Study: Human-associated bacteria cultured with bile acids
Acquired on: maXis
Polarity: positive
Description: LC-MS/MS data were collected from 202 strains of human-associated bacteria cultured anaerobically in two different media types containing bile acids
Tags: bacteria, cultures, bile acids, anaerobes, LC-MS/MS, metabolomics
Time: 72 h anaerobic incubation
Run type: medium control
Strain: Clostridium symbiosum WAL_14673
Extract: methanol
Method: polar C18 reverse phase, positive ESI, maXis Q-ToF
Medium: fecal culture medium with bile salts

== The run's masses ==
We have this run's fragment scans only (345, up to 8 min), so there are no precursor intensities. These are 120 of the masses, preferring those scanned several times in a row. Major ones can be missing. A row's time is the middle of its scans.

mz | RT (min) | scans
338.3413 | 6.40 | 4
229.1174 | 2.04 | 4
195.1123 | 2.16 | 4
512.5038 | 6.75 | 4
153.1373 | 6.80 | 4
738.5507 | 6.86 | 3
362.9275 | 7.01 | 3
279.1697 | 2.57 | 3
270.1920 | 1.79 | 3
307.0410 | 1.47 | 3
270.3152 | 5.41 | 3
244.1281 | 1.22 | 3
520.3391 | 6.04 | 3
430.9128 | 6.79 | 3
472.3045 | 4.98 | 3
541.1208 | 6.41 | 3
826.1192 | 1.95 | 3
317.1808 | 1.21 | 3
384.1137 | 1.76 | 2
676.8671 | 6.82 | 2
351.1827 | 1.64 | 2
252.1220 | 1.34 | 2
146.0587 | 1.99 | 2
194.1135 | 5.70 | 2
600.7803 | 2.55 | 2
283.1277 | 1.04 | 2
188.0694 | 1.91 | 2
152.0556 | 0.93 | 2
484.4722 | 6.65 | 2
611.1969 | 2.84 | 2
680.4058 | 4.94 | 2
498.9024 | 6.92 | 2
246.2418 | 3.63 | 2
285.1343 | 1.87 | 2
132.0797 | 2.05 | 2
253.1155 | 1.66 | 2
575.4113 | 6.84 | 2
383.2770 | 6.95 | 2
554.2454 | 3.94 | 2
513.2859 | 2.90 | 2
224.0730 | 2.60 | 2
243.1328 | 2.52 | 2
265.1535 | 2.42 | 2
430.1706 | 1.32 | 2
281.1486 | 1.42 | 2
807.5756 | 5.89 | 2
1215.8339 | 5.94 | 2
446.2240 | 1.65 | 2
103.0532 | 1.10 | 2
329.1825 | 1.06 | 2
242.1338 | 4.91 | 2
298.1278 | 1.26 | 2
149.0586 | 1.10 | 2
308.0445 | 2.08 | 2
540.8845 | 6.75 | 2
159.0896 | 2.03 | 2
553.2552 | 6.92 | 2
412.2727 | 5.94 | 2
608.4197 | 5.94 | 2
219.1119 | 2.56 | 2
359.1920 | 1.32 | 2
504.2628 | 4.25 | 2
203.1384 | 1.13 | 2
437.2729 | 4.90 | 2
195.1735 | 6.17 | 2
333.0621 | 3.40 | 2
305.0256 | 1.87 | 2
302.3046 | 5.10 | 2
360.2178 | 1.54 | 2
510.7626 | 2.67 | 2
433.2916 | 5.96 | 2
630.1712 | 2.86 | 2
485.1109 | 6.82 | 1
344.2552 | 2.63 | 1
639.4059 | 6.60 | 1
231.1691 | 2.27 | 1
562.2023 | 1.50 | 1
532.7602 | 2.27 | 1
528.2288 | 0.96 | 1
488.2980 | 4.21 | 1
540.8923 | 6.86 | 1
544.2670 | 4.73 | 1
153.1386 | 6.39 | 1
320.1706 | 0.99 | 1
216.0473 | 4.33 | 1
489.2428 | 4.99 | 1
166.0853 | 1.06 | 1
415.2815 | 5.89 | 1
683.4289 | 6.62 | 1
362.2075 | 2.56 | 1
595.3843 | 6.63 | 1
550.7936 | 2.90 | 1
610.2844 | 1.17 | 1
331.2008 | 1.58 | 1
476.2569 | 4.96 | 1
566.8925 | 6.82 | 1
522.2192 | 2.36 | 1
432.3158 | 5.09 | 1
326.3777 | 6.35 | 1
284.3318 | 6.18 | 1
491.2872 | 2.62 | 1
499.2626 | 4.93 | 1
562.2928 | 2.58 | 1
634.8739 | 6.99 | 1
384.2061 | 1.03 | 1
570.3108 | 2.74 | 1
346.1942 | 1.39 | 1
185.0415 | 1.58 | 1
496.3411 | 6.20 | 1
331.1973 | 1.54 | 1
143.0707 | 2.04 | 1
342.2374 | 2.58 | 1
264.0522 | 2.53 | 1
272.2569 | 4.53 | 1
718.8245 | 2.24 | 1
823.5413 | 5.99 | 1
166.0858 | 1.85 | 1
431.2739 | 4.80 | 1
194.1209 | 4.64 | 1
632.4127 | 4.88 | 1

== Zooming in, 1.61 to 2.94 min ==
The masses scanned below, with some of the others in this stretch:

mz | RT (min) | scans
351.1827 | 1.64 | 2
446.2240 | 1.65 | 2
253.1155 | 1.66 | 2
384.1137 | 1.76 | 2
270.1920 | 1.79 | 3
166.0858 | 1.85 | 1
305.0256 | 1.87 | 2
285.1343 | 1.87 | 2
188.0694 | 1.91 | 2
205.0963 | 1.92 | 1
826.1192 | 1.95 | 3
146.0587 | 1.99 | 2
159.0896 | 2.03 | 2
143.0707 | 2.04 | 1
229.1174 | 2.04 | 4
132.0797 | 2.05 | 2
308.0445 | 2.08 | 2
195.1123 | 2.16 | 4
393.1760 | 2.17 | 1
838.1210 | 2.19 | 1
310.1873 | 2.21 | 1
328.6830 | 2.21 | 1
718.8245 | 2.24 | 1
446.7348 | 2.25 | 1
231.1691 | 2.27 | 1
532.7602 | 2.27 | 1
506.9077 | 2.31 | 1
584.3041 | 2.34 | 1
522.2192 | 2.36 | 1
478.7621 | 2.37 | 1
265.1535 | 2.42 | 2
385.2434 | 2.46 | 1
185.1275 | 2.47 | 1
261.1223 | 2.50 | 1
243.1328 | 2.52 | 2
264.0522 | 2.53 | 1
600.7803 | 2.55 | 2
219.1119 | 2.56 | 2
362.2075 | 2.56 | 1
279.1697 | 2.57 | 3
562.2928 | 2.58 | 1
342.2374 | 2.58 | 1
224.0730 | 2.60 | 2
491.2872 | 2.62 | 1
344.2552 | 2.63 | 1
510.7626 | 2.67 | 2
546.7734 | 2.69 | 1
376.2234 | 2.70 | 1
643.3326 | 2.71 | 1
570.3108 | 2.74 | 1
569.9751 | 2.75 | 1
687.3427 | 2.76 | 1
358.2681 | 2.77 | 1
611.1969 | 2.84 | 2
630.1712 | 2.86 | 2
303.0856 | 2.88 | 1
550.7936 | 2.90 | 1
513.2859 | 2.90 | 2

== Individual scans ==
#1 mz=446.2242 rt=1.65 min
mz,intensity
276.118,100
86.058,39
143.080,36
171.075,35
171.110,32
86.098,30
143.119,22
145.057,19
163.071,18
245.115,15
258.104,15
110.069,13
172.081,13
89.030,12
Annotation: Likely formula C18H31N5O8 ([M+H]+, ion C18H32N5O8+). This scan alone may not settle the call. Estimated probability 0.81.
Annotated peaks:
- 163.071 C5H11N2O4+
- 171.075 C5H9N5O2+•
- 245.115 C13H15N3O2+•
- 258.104 C5H16N5O7+
- 276.118 C10H18N3O6+

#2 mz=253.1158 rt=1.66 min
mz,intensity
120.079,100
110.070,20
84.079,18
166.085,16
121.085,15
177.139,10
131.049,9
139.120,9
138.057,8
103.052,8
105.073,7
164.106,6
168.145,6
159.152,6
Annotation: Fragments with one fitting formula: 110.070 C5H8N3+.

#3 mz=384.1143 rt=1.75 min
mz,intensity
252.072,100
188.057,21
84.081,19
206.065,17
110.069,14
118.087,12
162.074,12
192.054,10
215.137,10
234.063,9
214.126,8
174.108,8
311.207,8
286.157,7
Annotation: Tentatively S-N6-succinyladenosine, O=C(O)CC(Nc1ncnc2c1ncn2C1OC(CO)C(O)C1O)C(=O)O (C14H17N5O8, [M+H]+). Estimated probability 0.53.
Structure candidates for C14H17N5O8 [M+H]+, most likely first:
- 0.53 S-N6-succinyladenosine, O=C(O)CC(Nc1ncnc2c1ncn2C1OC(CO)C(O)C1O)C(=O)O
- 0.47 none of these
Annotated peaks:
- 84.081 C5H10N+
- 118.087 C5H12NO2+
- 188.057 C8H6N5O+
- 234.063 C9H8N5O3+
- 252.072 C9H10N5O4+

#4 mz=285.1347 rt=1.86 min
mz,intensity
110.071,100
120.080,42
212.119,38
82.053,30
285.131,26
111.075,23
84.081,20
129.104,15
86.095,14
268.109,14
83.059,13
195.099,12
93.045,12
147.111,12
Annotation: Likely formula C15H16N4O2 ([M+H]+, ion C15H17N4O2+). Estimated probability 0.76. Likely class: Carboxylic acids and derivatives.
Structure candidates for C15H16N4O2 [M+H]+, most likely first:
- 0.49 CYCLO(-HIS-PHE), O=C1NC(Cc2cnc[nH]2)C(=O)NC1Cc1ccccc1
- 0.51 none of these
Annotated peaks:
- 84.081 C5H10N+
- 93.045 C5H5N2+
- 110.071 C5H8N3+
- 212.119 C13H14N3+
- 268.109 C15H14N3O2+

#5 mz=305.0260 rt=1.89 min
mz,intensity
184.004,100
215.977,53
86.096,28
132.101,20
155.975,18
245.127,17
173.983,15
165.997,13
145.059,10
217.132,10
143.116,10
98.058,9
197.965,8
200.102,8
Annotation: Fragments with one fitting formula: 86.096 C5H12N+.

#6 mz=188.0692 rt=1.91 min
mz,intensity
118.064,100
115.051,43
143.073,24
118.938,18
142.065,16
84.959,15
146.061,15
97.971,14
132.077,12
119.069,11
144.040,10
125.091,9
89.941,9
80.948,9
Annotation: Fragments with one fitting formula: 142.065 C10H8N+.

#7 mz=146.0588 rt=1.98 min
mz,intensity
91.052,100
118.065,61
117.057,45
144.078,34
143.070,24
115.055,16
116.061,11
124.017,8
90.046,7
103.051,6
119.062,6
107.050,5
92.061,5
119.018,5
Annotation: Mass differences fit CO to 118.065. Fragments with one fitting formula: 118.065 C8H8N+.

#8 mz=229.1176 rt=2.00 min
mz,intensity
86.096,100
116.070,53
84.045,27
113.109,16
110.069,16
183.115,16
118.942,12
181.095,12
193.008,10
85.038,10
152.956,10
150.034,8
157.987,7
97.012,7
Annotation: Tentative composition C10H17N2O4+. Estimated probability 0.54. Likely class: Carboxylic acids and derivatives.
Annotated peaks:
- 84.045 C4H6NO+
- 86.096 C5H12N+
- 116.070 C5H10NO2+

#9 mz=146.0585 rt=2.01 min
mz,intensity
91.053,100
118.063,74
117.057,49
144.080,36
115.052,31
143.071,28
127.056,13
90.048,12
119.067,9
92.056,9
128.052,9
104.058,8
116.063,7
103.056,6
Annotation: Mass differences fit CO to 118.063.

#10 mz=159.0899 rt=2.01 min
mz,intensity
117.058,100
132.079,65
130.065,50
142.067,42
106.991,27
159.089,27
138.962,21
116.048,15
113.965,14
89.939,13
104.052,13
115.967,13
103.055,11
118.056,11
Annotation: Mass differences fit HCN to 132.079. Fragments with one fitting formula: 130.065 C9H8N+.

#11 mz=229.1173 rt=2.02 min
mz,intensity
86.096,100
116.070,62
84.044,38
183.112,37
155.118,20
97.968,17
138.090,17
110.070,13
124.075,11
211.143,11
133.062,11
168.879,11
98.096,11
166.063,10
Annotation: Likely formula C10H16N2O4 ([M+H]+, ion C10H17N2O4+). Estimated probability 0.72. Likely class: Carboxylic acids and derivatives. This scan alone may not settle the call.
Annotated peaks:
- 84.044 C4H6NO+
- 86.096 C5H12N+
- 98.096 C6H12N+
- 116.070 C5H10NO2+
- 124.075 C7H10NO+
- 155.118 C8H15N2O+
- 166.063 C9H10O3+•

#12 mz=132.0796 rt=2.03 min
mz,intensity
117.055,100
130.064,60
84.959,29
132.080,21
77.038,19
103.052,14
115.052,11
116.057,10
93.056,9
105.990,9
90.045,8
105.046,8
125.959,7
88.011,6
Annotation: Mass differences fit NH3 to 115.052. Fragments with one fitting formula: 130.064 C9H8N+, 117.055 C5H9O3+, 77.038 C6H5+.

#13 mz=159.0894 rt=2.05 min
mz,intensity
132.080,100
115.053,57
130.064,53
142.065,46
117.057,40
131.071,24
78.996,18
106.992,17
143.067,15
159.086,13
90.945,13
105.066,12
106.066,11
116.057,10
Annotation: Fragments with one fitting formula: 142.065 C10H8N+, 131.071 C6H11O3+, 106.066 C7H8N+.

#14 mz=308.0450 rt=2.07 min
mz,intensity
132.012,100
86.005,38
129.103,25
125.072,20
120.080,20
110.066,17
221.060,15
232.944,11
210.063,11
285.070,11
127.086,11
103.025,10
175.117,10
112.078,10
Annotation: Mass differences fit C6H8O6 to 132.012.

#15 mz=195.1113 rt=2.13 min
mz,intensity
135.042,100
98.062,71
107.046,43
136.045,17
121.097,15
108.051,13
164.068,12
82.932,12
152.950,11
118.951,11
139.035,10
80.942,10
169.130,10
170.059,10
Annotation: The ion at 98.062 would be the monomer if this is a proton-bound dimer. Mass differences fit CH5N to 164.068. Fragments with one fitting formula: 121.097 C4H13N2O2+.

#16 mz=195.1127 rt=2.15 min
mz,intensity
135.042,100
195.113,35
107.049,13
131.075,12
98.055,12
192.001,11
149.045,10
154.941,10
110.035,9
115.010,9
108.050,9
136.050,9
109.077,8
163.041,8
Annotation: Tentative composition C10H15N2O2+. Some main peaks are unassigned, so the spectrum may be mixed.

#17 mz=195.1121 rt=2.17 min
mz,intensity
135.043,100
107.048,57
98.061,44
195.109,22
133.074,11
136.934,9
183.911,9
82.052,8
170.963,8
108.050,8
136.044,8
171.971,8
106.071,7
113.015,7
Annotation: Ion formula C10H15N2O2+; adduct and structure open. This scan alone may not settle the call.

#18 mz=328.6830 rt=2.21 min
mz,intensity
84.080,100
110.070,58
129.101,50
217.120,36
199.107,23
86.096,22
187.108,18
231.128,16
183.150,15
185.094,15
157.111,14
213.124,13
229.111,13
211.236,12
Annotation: Fragments with one fitting formula: 86.096 C5H12N+.

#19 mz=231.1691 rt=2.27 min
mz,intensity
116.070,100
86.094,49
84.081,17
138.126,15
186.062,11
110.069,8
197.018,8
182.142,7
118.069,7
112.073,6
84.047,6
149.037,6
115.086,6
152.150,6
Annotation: Tentative composition C11H23N2O3+. This scan alone may not settle the call.

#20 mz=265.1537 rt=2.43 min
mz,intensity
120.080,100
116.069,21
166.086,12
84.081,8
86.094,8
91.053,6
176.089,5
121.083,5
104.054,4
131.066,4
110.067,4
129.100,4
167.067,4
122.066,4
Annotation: Ion formula C14H21N2O3+; adduct and structure open. This scan alone may not settle the call.

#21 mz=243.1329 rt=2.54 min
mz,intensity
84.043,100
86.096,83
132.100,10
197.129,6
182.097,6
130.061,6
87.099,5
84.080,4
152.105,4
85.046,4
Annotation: Ion formula C11H19N2O4+; adduct and structure open. This scan alone may not settle the call.

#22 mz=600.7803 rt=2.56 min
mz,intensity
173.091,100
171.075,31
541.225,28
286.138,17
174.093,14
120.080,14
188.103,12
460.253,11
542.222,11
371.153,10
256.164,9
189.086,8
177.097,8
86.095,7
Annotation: Fragments with one fitting formula: 173.091 C7H13N2O3+, 120.080 C8H10N+.

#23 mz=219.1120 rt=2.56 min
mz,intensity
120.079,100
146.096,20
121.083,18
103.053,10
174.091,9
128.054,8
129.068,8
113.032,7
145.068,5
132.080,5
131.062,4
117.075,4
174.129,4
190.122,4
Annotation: Ion formula C12H15N2O2+; adduct and structure open. This scan alone may not settle the call. Some main peaks are unassigned, so the spectrum may be mixed.

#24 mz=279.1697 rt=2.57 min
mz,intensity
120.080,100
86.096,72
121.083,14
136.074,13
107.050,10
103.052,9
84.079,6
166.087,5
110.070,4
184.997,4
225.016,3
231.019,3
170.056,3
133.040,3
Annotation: [M+H]+ of C15H22N2O3; probably H-Ile-Phe, CCC(C)C(N)C(=O)NC(Cc1ccccc1)C(=O)O or a near isomer. Estimated probability 0.80. Likely class: Carboxylic acids and derivatives.
Annotated peaks:
- 86.096 C5H12N+
- 107.050 C7H7O+
- 120.080 C8H10N+
- 166.087 C9H12NO2+

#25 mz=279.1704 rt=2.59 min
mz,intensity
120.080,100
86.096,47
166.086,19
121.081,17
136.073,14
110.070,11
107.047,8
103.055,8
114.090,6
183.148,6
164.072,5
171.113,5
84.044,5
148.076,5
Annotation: Ion formula C15H23N2O3+; adduct and structure open.

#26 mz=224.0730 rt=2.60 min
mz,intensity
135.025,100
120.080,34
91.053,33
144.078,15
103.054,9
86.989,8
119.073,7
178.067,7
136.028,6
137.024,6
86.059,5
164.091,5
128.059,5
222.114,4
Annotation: Ion formula C11H14NO2S+; adduct and structure open. This scan alone may not settle the call.

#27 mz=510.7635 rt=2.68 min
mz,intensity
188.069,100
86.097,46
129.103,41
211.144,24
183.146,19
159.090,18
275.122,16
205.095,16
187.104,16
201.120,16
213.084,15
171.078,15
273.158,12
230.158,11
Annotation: Fragments with one fitting formula: 129.103 C6H13N2O+, 86.097 C5H12N+.

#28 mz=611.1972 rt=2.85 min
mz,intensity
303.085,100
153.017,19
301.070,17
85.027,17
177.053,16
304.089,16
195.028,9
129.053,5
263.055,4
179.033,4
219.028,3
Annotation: [M+H]+ of C28H34O15; a weak lead is Hesperidin, COc1ccc(C2CC(=O)c3c(O)cc(OC4OC(COC5OC(C)C(O)C(O)C5O)C(O)C(O)C4O)cc3O2)cc1O or something close to it. Estimated probability 0.52. Likely class: Flavonoids.
Annotated peaks:
- 195.028 C9H7O5+
- 263.055 C13H11O6+
- 301.070 C16H13O6+
- 303.085 C16H15O6+

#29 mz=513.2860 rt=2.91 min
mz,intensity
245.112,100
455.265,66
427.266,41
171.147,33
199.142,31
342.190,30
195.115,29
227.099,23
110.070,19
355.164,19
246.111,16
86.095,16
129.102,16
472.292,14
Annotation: Fragments with one fitting formula: 129.102 C6H13N2O+.

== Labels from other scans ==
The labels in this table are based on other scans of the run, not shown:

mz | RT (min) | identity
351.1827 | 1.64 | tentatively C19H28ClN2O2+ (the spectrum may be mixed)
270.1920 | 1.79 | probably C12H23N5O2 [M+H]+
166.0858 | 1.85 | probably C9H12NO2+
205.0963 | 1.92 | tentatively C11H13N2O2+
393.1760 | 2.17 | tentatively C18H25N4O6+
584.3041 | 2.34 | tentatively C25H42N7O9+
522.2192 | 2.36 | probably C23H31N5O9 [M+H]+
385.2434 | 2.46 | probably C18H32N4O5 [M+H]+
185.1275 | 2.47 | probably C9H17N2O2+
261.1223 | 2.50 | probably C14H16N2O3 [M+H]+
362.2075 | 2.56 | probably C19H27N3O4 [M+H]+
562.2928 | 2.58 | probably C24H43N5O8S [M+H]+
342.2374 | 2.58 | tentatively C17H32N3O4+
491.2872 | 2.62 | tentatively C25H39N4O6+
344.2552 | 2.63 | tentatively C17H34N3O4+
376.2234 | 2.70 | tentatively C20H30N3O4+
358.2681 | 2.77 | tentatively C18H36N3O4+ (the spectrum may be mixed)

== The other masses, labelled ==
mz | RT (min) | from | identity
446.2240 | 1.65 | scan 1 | probably C18H31N5O8 [M+H]+
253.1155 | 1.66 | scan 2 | not assigned
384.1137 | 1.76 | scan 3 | tentatively S-N6-succinyladenosine, C14H17N5O8 [M+H]+
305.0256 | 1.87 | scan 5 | not assigned
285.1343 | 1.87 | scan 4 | probably C15H16N4O2 [M+H]+
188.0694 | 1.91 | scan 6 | not assigned
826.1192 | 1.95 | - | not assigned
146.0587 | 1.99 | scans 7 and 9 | not assigned
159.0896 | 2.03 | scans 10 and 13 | not assigned
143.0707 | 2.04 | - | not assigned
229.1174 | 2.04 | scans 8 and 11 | probably C10H16N2O4 [M+H]+
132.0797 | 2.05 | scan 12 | not assigned
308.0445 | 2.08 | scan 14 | not assigned
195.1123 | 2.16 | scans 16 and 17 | tentatively C10H15N2O2+ (the spectrum may be mixed)
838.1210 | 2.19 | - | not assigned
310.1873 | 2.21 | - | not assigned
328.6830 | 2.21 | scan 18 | not assigned
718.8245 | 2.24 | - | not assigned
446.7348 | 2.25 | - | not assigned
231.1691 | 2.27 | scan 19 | tentatively C11H23N2O3+
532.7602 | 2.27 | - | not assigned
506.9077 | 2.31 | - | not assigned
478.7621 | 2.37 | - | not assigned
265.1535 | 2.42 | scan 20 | probably C14H21N2O3+
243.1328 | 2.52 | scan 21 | probably C11H19N2O4+
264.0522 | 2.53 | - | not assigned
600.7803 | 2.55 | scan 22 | not assigned
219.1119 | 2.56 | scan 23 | probably C12H15N2O2+ (the spectrum may be mixed)
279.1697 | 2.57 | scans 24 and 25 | likely H-Ile-Phe or an isomer, C15H22N2O3 [M+H]+
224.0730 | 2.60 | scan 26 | probably C11H14NO2S+
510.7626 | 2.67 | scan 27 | not assigned
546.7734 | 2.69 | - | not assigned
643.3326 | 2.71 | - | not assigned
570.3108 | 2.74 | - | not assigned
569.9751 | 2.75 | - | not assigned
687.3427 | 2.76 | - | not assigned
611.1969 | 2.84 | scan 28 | tentatively Hesperidin or an isomer, C28H34O15 [M+H]+
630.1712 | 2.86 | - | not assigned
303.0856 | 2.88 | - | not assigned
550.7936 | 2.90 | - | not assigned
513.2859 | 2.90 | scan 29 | not assigned